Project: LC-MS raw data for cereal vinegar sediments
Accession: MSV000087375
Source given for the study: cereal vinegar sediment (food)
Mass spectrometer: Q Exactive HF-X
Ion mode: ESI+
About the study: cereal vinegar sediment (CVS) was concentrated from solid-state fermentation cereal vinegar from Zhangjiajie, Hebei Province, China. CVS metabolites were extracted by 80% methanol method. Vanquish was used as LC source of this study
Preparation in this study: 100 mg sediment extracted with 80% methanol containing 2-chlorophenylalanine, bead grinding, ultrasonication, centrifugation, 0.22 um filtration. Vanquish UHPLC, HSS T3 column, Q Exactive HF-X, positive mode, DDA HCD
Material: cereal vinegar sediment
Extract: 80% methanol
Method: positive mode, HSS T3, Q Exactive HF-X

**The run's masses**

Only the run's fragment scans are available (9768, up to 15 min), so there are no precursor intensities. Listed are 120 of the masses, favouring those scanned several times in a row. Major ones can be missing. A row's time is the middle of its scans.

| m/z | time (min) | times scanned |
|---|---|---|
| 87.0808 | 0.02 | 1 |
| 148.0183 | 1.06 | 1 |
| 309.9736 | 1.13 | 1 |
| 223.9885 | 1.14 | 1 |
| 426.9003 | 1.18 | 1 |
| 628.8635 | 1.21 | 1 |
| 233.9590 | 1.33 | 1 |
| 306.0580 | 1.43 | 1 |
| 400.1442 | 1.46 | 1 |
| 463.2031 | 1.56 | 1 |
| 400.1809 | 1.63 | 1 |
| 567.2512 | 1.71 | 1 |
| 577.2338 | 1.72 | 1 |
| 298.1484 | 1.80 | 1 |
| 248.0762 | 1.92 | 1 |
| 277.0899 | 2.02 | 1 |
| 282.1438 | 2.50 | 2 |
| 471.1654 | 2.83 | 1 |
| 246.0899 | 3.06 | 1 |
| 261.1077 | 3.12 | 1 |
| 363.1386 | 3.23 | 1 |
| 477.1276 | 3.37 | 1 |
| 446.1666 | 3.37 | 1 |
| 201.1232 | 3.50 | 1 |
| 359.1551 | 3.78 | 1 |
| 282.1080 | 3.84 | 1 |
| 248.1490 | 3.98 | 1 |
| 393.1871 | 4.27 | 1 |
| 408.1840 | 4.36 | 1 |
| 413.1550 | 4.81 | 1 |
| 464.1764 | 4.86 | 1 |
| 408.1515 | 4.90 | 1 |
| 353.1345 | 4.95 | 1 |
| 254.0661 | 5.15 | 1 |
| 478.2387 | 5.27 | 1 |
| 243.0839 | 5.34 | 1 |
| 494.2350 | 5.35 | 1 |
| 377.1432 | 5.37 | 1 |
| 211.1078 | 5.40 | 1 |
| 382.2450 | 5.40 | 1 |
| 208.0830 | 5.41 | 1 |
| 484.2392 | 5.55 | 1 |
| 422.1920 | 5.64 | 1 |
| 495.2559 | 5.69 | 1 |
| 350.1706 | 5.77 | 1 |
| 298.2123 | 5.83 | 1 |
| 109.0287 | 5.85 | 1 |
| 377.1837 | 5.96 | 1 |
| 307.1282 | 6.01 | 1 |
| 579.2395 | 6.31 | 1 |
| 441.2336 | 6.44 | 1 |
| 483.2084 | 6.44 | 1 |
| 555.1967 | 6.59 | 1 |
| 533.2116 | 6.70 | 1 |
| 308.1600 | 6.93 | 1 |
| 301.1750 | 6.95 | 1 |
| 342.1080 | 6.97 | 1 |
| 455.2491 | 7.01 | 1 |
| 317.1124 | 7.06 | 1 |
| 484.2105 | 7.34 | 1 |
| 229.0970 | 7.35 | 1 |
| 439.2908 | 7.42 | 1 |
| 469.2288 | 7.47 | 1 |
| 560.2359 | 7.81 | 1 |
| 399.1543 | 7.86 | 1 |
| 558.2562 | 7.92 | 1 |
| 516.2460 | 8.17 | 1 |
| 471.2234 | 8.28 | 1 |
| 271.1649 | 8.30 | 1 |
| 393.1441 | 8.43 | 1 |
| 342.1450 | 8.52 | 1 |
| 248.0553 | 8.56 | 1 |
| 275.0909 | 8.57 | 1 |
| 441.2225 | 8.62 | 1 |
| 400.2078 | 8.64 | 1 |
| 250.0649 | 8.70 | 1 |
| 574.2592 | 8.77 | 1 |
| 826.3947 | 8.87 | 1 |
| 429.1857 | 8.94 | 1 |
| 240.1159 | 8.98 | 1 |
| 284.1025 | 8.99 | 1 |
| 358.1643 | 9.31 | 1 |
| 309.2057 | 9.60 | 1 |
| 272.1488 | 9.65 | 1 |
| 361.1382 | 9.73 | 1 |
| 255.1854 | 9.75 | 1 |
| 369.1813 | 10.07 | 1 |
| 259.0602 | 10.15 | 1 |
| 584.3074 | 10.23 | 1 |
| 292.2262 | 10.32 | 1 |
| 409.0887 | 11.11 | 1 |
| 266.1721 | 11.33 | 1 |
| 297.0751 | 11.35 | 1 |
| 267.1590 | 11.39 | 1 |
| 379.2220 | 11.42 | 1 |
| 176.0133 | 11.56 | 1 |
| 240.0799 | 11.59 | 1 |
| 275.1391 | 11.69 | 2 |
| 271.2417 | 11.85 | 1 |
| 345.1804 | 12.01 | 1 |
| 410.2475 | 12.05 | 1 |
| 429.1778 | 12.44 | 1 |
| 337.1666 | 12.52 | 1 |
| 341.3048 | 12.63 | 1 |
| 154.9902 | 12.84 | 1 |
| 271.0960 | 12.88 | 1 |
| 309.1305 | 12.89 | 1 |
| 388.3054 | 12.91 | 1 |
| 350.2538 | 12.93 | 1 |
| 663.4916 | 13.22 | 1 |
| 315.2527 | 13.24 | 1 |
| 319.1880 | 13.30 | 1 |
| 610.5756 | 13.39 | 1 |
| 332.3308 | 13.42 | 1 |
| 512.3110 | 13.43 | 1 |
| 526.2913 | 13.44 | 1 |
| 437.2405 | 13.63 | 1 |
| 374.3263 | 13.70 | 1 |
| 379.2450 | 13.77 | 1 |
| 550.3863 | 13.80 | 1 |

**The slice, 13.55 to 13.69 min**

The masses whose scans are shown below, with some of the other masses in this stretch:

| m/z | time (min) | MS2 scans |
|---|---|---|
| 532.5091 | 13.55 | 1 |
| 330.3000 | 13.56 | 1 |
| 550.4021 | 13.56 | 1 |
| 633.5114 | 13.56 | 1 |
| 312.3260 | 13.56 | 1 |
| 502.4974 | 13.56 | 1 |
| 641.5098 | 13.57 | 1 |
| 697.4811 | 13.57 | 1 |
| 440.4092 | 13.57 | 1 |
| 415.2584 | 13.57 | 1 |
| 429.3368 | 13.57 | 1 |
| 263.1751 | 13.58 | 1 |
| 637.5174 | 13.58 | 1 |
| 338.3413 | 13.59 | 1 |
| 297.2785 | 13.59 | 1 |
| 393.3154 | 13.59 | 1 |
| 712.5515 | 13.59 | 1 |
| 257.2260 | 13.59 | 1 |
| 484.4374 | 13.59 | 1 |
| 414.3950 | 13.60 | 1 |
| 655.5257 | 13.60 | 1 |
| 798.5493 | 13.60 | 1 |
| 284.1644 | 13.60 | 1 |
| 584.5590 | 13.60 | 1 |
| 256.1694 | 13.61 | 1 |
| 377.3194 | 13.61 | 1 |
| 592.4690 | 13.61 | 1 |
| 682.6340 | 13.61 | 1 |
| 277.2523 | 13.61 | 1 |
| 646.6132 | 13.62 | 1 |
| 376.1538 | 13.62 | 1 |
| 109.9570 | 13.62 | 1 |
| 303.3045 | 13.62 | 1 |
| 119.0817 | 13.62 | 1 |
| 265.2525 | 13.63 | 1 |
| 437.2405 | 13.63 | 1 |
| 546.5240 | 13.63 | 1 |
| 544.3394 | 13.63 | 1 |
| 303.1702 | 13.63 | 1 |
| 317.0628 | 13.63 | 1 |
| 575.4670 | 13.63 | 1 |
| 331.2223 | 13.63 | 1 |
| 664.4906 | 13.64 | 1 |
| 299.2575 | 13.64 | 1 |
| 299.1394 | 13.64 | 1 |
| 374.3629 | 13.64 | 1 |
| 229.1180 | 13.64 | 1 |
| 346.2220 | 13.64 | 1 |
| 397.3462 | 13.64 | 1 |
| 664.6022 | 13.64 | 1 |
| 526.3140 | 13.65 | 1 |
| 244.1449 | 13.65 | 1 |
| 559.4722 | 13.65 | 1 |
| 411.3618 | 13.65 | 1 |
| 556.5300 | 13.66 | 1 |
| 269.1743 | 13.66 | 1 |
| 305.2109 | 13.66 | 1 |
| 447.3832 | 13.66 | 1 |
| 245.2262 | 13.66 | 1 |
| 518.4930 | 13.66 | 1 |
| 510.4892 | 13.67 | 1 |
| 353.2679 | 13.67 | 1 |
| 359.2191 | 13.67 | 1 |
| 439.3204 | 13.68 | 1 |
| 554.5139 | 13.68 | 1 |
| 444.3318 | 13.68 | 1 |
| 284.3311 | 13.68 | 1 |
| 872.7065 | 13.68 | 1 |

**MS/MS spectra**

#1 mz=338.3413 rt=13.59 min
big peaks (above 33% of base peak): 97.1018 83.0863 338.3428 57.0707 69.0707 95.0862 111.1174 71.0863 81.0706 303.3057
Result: Likely formula C22H43NO ([M+H]+, ion C22H44NO+). (p = 0.96) Class: Fatty Acyls.

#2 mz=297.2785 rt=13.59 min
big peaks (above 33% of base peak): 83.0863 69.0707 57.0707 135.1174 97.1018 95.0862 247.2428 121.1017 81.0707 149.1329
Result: A weak lead: FA 18:1 methyl ester, C19H36O2, [M+H]+. (p = 0.65)

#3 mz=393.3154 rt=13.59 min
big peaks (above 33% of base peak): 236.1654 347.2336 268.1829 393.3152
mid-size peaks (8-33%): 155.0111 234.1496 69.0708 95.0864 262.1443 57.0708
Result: Ion formula probably C28H41O+. A better scan would help confirm this. Some main peaks are unassigned, so the spectrum may be mixed.

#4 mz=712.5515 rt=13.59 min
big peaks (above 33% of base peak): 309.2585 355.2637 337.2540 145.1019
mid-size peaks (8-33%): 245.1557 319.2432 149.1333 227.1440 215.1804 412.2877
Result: Likely formula C44H73NO6 ([M+H]+, ion C44H74NO6+). (p = 0.92). Class: Steroids and steroid derivatives.
Ranked candidates for C44H73NO6 [M+H]+: CCCCCCCCC=CCCCCCCCC(=O)OC1CCC2(C)C(CCC3C2CC(=O)C2(C)C(C(C)CCC(=O)NCC(=O)O)CCC32)C1 (in silico) 0.19; none of these 0.81

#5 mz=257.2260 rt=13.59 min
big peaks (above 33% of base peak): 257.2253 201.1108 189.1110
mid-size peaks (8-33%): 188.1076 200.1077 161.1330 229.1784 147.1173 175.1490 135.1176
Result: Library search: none. No confident formula. Low-mass fragments fit 161.1330 C12H17+, 147.1173 C11H15+, 135.1176 C10H15+.

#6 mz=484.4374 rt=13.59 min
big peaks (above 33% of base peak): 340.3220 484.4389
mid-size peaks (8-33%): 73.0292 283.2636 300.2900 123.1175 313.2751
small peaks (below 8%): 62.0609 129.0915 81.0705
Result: Ion formula C29H58NO4+; adduct and structure open. (p = 0.92) Class: Fatty Acyls.

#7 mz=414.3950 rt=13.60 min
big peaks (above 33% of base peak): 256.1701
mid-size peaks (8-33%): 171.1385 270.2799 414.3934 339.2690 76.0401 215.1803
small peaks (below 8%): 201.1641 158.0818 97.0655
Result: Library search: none. No confident formula. Low-mass fragments fit 171.1385 C10H19O2+, 158.0818 C7H12NO3+, 97.0655 C6H9O+, 76.0401 C2H6NO2+.

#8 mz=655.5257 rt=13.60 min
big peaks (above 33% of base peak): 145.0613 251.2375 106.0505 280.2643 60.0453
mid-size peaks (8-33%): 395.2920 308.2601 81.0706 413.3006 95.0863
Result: Likely formula C37H70N2O7 ([M+H]+, ion C37H71N2O7+). (p = 0.98)

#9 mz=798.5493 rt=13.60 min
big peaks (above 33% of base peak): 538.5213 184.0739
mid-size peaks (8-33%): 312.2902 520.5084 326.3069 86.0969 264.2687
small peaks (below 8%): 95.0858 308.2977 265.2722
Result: Likely formula C40H80NO12P ([M+H]+, ion C40H81NO12P+). (p = 0.96) Class: Sphingolipids.

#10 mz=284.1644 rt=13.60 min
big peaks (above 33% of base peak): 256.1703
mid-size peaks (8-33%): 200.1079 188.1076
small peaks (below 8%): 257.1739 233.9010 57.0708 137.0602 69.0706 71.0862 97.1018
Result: Ion formula C18H22NO2+; adduct and structure open. (p = 0.99)

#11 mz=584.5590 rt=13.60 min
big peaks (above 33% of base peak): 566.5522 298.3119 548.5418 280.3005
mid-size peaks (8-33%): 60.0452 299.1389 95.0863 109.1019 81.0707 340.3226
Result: Likely formula C36H73NO4 ([M+H]+, ion C36H74NO4+). (p = 0.96) Class: Sphingolipids.

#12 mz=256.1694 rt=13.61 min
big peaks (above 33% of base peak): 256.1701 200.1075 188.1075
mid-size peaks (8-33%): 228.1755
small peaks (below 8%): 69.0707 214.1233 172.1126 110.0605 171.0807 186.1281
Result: Ion formula C17H22NO+; adduct and structure open. (p = 0.99)

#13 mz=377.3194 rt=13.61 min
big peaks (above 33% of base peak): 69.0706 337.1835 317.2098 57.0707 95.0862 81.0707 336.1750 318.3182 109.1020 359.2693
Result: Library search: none. No confident formula. Low-mass fragments fit 109.1020 C8H13+, 95.0862 C7H11+, 81.0707 C6H9+, 69.0706 C5H9+.

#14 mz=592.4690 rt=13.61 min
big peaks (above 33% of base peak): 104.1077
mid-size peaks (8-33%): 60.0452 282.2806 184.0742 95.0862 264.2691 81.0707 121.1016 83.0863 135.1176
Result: Probably LPC O-24:1, C32H66NO6P, as [M+H]+. (p = 0.74)

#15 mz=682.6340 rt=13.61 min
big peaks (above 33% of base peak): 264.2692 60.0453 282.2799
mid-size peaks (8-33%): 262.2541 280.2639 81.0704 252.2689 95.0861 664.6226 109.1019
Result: Probably Cer 42:1;O4, C42H83NO5, as [M+H]+. (p = 0.71)

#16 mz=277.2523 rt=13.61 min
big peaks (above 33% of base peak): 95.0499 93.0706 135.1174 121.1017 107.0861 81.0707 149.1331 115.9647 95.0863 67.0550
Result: Ion formula C19H33O+; adduct and structure open. (p = 0.98)

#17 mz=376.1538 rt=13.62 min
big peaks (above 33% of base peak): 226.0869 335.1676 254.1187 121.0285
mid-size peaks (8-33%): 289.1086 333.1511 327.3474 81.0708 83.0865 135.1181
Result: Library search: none. No confident formula. Low-mass fragments fit 121.0285 C7H5O2+.

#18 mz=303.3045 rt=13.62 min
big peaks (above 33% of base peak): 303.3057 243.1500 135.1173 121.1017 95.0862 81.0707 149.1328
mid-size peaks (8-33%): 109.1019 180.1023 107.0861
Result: Ion formula C22H39+; adduct and structure open. (p = 0.98).
Ranked candidates for C22H40O [M+H-H2O]+: 2-ethyl-3-[(2Z,5Z)-octadeca-2,5-dienyl]oxirane, CCCCCCCCCCCCC=CCC=CCC1OC1CC 0.05; CCC=CCC=CCC=CC(O)CCCCCCCCCCC (in silico) 0.03; 2-dodecyl-3-[(2Z,5Z)-octa-2,5-dienyl]oxirane, CCC=CCC=CCC1OC1CCCCCCCCCCCC 0.03; none of these 0.89

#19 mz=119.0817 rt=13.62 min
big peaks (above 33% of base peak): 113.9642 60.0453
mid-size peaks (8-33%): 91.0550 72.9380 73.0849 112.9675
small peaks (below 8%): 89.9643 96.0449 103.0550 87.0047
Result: Ion formula probably C4H11N2O2+. Some main peaks are unassigned, so the spectrum may be mixed.

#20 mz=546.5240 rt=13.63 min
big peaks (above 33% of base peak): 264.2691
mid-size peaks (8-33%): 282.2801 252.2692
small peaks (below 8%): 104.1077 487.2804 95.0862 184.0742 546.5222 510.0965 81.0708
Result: Fragments are those of a ceramide. Mass fits Cer 18:1;O2/18:1, C36H69NO3, as [M+H-H2O]+. Double-bond positions are not determined.

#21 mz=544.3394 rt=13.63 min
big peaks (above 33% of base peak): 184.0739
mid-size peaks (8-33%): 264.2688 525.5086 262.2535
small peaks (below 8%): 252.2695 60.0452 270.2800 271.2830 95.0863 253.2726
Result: Level 3: LPC 20:4 | C28H50NO7P | [M+H]+. Double-bond position and branching are not determined.

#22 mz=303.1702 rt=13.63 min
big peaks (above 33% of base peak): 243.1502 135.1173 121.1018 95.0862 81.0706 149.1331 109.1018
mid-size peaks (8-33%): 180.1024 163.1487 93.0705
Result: Ion formula probably C17H23N2O3+. The call may need more than this one scan. (p = 0.70).
Ranked candidates for C17H22N2O3 [M+H]+: CCC1=C(C)C(=O)NC1=Cc1[nH]c(C)c(CCC(=O)O)c1C 0.09; C=CC1=C(C)C(Cc2[nH]cc(CCC(=O)OC)c2C)NC1=O 0.03; none of these 0.88

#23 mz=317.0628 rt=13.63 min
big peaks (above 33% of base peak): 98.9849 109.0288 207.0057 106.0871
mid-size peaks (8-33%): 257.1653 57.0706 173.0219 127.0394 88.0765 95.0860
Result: Likely formula C9H17O10P ([M+H]+, ion C9H18O10P+). (p = 0.79)

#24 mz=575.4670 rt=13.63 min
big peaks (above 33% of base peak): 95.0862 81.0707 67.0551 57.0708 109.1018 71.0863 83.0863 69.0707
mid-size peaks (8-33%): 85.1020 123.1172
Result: Ion formula probably C36H63O5+.

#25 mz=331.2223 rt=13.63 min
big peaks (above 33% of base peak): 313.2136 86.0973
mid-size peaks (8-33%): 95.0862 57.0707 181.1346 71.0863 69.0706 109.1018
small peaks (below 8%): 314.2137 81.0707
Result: Ion C16H31N2O5+; neutral C16H30N2O5, RDBE 3; structure open.

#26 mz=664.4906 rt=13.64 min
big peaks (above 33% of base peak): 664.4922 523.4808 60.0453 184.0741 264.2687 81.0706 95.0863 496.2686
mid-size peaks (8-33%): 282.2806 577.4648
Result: phosphatidylcholine; PC 27:0; C35H70NO8P; [M+H]+.

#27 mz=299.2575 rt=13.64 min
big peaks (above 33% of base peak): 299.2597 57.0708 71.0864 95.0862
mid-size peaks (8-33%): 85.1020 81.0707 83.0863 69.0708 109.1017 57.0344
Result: A weak lead: MG 15:0, C18H36O4, [M+H-H2O]+. (p = 0.51)

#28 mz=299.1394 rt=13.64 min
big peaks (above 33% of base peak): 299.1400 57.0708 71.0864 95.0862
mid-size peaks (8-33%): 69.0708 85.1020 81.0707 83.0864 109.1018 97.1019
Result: Ion formula probably C17H19N2O3+. The call may need more than this one scan. (p = 0.67)

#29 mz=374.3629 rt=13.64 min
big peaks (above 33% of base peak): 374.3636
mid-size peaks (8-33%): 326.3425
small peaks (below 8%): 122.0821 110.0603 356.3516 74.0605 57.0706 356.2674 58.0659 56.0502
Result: Ion formula probably C22H48NO3+. (p = 0.68)

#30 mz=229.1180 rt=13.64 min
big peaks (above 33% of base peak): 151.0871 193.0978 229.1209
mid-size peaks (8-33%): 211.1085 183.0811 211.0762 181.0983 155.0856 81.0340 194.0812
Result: Likely formula C10H16N2O4 ([M+H]+, ion C10H17N2O4+). (p = 0.97)

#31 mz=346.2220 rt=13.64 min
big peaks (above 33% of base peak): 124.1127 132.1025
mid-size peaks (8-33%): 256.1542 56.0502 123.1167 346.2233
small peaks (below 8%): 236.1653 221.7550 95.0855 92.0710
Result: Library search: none. No confident formula. Low-mass fragments fit 132.1025 C6H14NO2+, 124.1127 C8H14N+, 95.0855 C7H11+, 92.0710 C3H10NO2+, 56.0502 C3H6N+.

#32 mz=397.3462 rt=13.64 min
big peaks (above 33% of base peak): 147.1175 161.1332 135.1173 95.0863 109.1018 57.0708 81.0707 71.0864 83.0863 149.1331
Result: Ion formula C28H45O+; adduct and structure open. (p = 1.00).
Ranked candidates for C28H44O [M+H]+: ergosta-5,7,24(28)-trien-3beta-ol, C=C(CCC(C)C1CCC2C3=CC=C4CC(O)CCC4(C)C3CCC21C)C(C)C 0.08; Vitamin D2, C=C1CCC(O)CC1=CC=C1CCCC2(C)C1CCC2C(C)C=CC(C)C(C)C 0.05; none of these 0.87

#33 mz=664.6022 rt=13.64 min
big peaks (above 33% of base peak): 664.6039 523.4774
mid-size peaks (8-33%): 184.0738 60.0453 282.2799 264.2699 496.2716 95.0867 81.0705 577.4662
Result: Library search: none. No confident formula. Low-mass fragments fit 81.0705 C6H9+.

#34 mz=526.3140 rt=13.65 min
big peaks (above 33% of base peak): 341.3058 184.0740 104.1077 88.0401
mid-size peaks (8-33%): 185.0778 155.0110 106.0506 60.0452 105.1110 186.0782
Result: A weak lead: LPS 18:0, C24H48NO9P, [M+H]+. (p = 0.89)

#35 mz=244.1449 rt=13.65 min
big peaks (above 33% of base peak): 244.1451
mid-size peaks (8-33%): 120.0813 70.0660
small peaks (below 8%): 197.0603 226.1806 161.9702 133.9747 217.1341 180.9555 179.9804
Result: Ion formula probably C14H18N3O+. (p = 0.87)

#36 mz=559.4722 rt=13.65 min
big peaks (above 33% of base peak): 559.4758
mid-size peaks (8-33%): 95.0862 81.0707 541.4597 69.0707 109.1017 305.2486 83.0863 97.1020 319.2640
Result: Ion formula C36H63O4+; adduct and structure open. (p = 0.98)

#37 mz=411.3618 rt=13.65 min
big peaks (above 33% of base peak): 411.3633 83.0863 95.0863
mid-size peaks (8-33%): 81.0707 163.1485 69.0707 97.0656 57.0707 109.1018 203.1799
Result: Ion formula C29H47O+; adduct and structure open. (p = 1.00) Class: Steroids and steroid derivatives.

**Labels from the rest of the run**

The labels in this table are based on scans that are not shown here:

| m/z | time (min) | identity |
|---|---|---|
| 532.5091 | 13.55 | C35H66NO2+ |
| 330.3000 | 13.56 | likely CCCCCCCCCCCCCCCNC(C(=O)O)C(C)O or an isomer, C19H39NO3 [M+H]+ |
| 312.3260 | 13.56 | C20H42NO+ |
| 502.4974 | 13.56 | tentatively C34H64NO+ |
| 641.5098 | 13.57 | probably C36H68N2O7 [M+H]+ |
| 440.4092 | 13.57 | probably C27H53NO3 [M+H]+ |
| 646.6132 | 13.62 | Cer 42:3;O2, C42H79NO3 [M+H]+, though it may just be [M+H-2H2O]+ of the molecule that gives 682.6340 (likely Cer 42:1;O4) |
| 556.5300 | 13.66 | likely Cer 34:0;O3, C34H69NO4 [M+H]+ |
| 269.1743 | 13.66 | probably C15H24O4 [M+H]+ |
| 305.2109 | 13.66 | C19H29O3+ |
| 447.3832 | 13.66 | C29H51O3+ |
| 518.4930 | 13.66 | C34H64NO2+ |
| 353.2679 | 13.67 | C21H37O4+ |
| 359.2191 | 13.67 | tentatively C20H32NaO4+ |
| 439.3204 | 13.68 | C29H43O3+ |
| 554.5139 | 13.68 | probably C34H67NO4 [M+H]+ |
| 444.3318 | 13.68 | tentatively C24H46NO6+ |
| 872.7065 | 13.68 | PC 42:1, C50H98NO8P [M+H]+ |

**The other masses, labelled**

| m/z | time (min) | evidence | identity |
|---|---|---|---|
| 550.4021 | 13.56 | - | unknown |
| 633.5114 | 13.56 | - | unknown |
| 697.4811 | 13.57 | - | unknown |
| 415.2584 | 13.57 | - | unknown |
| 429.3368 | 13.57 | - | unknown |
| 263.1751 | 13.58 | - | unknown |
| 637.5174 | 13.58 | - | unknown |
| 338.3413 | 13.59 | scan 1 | probably C22H43NO [M+H]+ |
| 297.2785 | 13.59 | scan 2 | tentatively FA 18:1 methyl ester, C19H36O2 [M+H]+ |
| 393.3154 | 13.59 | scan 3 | tentatively C28H41O+ (the spectrum may be mixed) |
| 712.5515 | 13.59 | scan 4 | probably C44H73NO6 [M+H]+ |
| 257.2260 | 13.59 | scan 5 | unknown |
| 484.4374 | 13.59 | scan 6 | C29H58NO4+ |
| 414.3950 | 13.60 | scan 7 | unknown |
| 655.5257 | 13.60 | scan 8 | probably C37H70N2O7 [M+H]+ |
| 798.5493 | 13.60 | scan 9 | probably C40H80NO12P [M+H]+ |
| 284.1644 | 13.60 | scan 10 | C18H22NO2+ |
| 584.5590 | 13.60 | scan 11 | probably C36H73NO4 [M+H]+ |
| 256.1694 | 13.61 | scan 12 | C17H22NO+ |
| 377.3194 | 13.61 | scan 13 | unknown |
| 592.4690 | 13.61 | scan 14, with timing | likely LPC O-24:1, C32H66NO6P [M+H]+, though it may just be [M+K]+ of the molecule that gives 554.5139 (C34H67NO4) |
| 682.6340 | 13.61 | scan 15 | likely Cer 42:1;O4, C42H83NO5 [M+H]+ |
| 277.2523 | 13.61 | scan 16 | C19H33O+ |
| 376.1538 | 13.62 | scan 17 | unknown |
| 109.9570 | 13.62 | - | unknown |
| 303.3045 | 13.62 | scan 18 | C22H39+ |
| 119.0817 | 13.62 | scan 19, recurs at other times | tentatively C4H11N2O2+ (the spectrum may be mixed) (perhaps background, or a peak's tail) |
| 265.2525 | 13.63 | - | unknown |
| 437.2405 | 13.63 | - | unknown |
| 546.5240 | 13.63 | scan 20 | Cer 18:1;O2/18:1, C36H69NO3 [M+H-H2O]+ |
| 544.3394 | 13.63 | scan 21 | LPC 20:4, C28H50NO7P [M+H]+ |
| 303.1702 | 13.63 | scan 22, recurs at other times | tentatively C17H23N2O3+ (perhaps background, or a peak's tail) |
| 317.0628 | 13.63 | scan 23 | probably C9H17O10P [M+H]+ |
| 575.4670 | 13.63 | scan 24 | tentatively C36H63O5+ |
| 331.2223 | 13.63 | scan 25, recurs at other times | C16H31N2O5+ (perhaps background, or a peak's tail) |
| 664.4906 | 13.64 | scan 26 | PC 27:0, C35H70NO8P [M+H]+ |
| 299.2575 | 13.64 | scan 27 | tentatively MG 15:0, C18H36O4 [M+H-H2O]+ |
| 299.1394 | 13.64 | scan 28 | tentatively C17H19N2O3+ |
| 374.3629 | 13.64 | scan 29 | tentatively C22H48NO3+ |
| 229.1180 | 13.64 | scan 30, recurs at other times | probably C10H16N2O4 [M+H]+ (perhaps background, or a peak's tail) |
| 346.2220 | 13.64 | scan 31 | unknown |
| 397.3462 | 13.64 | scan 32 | C28H45O+ |
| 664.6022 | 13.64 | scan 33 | unknown |
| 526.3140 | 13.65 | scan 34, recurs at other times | tentatively LPS 18:0, C24H48NO9P [M+H]+ (perhaps background, or a peak's tail) |
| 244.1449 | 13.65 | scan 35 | tentatively C14H18N3O+ |
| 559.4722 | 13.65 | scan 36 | C36H63O4+ |
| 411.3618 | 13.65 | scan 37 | C29H47O+ |
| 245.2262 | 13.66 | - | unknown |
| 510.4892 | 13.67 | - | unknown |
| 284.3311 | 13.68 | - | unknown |